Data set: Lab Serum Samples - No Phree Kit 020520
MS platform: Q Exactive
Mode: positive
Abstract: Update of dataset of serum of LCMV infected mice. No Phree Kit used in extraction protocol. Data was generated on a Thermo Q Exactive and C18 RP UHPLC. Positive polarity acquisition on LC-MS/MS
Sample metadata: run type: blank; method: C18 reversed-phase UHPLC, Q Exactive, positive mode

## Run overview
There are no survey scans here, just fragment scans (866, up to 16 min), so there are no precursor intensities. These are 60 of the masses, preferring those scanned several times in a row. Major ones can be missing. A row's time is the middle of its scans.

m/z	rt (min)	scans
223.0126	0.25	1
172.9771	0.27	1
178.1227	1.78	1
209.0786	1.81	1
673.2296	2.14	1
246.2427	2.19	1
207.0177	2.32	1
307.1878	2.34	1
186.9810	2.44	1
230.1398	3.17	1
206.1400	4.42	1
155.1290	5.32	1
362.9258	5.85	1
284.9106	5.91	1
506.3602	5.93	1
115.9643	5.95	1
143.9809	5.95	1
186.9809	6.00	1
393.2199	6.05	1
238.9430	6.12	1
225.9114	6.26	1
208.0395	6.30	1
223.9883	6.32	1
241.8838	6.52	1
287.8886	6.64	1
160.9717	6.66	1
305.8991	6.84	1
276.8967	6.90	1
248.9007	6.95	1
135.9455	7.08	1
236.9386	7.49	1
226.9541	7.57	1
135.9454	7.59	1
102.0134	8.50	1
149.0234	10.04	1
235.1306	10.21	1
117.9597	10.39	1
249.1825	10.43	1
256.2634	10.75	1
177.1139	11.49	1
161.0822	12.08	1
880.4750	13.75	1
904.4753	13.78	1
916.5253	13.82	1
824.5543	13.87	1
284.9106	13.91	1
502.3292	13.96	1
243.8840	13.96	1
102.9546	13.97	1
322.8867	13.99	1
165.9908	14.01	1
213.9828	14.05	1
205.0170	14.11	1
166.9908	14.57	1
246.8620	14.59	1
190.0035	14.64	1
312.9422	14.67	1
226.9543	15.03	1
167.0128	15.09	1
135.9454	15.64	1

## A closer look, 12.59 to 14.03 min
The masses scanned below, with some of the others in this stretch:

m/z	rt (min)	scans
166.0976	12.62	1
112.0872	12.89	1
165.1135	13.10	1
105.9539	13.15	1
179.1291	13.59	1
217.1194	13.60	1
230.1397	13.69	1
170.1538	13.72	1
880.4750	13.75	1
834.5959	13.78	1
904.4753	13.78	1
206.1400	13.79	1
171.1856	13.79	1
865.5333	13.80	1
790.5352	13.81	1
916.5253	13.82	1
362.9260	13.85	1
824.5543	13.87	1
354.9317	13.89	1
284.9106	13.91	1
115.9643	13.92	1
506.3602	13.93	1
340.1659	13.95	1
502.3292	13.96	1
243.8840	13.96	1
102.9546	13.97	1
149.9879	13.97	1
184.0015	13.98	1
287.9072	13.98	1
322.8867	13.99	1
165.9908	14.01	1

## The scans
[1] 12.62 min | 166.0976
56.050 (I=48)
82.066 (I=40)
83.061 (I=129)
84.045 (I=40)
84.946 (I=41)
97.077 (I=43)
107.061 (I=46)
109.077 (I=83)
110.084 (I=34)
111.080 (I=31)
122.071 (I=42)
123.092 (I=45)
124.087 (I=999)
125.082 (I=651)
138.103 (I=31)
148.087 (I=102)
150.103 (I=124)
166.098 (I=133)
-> Ion C8H12N3O+, likely [M+H]+ of C8H11N3O; structure open. Confidence 0.87.
Assigned peaks: 56.050: C3H6N+; 83.061: C4H7N2+ (C4H5NO lost); 97.077: C5H9N2+ (C3H3NO lost); 107.061: C6H7N2+ (C2H5NO lost); 109.077: C6H9N2+ (C2H3NO lost); 122.071: C6H8N3+ (C2H4O lost); 123.092: C7H11N2+ (HNCO lost); 124.087: C6H10N3+ (C2H2O lost); 148.087: C8H10N3+ (H2O lost); 166.098: C8H12N3O+ (precursor)
Structure candidates for C8H11N3O [M+H]+, most likely first: N-(2,5-dimethylpyrimidin-4-yl)acetamide, CC(=O)Nc1nc(C)ncc1C (in silico): 0.09; CC(=O)Nc1cnc(C)nc1C (in silico): 0.04; CC(=O)Nc1nc(C)cnc1C (in silico): 0.04; something else: 0.83

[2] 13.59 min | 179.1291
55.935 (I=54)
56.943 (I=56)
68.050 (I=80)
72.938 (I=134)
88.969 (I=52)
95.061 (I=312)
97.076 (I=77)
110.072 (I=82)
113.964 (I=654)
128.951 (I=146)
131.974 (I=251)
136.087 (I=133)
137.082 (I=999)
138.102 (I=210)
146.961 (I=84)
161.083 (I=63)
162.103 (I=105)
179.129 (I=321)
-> The ion is C9H15N4+. A better scan would help confirm this. Confidence 0.98.
Assigned peaks: 68.050: C4H6N+; 95.061: C5H7N2+ (C4H8N2 lost); 97.076: C5H9N2+ (C4H6N2 lost); 110.072: C5H8N3+ (C4H7N lost); 136.087: C7H10N3+ (C2H5N lost); 137.082: C6H9N4+ (C3H6 lost); 162.103: C9H12N3+ (NH3 lost); 179.129: C9H15N4+ (precursor)

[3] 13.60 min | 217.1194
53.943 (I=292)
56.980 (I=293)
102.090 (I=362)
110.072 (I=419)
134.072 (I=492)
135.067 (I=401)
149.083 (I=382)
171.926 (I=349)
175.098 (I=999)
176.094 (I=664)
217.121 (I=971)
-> Ion formula probably C10H13N6+. This spectrum alone may not be enough to confirm it. Confidence 0.82.
Assigned peaks: 110.072: C5H8N3+; 134.072: C7H8N3+ (C3H5N3 lost); 135.067: C6H7N4+ (C4H6N2 lost); 149.083: C7H9N4+ (C3H4N2 lost); 175.098: C9H11N4+ (CH2N2 lost); 176.094: C8H10N5+ (C2H3N lost); 217.121: C10H13N6+ (precursor)

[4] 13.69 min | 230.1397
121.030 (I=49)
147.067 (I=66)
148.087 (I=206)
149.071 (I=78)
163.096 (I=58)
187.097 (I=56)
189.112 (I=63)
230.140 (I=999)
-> The ion is C12H16N5+. A better scan would help confirm this.

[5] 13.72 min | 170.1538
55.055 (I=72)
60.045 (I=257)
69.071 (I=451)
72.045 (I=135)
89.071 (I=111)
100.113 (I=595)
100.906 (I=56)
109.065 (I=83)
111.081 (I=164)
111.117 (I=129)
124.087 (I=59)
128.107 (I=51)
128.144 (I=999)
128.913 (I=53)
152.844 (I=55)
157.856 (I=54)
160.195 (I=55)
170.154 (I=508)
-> Ion C10H20NO+, likely [M+H]+ of C10H19NO; structure open. Confidence 0.86.
Assigned peaks: 55.055: C4H7+; 60.045: C2H6NO+; 69.071: C5H9+; 72.045: C3H6NO+ (C7H14 lost); 100.113: C6H14N+ (C4H6O lost); 111.081: C7H11O+ (C3H9N lost); 111.117: C8H15+ (C2H5NO lost); 128.107: C7H14NO+ (C3H6 lost); 128.144: C8H18N+ (C2H2O lost); 170.154: C10H20NO+ (precursor)

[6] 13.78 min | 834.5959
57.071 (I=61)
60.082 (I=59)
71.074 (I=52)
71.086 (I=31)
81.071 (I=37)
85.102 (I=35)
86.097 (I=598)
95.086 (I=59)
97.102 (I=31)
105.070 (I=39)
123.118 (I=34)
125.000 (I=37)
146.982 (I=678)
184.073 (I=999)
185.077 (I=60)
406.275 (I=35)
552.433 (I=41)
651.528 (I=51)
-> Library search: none. Formula: undetermined.

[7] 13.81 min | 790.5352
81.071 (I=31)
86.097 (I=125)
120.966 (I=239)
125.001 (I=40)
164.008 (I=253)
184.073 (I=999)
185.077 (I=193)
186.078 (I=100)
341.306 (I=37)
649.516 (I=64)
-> Ion formula probably C43H78NNaO8P+. Confidence 0.77.
Assigned peaks: 86.097: C5H12N+; 164.008: C2H8NNaO4P+

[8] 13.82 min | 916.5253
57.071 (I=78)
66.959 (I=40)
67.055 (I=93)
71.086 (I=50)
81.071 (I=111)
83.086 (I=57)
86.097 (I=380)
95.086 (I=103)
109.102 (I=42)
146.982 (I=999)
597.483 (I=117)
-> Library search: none. Formula: undetermined.

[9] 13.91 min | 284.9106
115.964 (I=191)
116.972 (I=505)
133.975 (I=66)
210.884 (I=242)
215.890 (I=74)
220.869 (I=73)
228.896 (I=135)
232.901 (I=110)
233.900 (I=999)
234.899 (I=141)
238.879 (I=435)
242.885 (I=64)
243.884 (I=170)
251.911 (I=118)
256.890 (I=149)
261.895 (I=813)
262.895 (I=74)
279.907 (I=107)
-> Likely inorganic or metal-containing ion. Confidence 0.80.

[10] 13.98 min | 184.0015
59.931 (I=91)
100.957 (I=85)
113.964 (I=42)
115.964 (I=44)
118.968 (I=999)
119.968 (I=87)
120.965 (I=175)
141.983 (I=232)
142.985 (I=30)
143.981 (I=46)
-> Likely inorganic or metal-containing ion. Confidence 0.80.

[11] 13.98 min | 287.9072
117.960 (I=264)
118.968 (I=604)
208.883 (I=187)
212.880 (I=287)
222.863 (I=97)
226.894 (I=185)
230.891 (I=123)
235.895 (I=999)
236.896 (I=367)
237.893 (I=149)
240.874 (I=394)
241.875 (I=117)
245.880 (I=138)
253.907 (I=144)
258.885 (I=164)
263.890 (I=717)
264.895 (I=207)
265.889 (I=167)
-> Likely inorganic or metal-containing ion. Confidence 0.80.

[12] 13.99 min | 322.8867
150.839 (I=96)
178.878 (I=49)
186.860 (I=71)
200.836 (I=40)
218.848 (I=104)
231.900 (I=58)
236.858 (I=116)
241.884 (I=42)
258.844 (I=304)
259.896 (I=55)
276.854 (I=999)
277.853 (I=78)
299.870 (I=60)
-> Likely inorganic or metal-containing ion. Confidence 0.80.

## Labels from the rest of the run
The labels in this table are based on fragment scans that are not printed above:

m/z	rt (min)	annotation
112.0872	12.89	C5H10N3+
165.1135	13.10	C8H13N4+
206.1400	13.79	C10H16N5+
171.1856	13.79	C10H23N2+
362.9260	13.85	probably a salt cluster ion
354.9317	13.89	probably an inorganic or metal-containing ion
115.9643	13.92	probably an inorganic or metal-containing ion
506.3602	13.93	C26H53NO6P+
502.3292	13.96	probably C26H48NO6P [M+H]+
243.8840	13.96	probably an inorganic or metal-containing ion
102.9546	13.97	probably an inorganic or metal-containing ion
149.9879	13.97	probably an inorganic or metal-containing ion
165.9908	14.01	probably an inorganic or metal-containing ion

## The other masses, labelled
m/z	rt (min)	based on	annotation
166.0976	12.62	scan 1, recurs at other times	probably C8H11N3O [M+H]+ (perhaps background, or a peak's tail)
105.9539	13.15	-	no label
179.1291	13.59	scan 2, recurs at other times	probably C9H15N4+ (perhaps background, or a peak's tail)
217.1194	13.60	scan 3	tentatively C10H13N6+
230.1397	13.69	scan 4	probably C12H16N5+
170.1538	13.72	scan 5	probably C10H19NO [M+H]+
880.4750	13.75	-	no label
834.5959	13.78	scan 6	no label
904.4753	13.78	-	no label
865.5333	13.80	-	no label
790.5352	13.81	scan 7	tentatively C43H78NNaO8P+
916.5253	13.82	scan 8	no label
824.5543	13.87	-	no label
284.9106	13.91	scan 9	probably an inorganic or metal-containing ion
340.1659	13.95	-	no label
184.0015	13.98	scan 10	probably an inorganic or metal-containing ion
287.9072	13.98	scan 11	probably an inorganic or metal-containing ion
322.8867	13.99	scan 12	probably an inorganic or metal-containing ion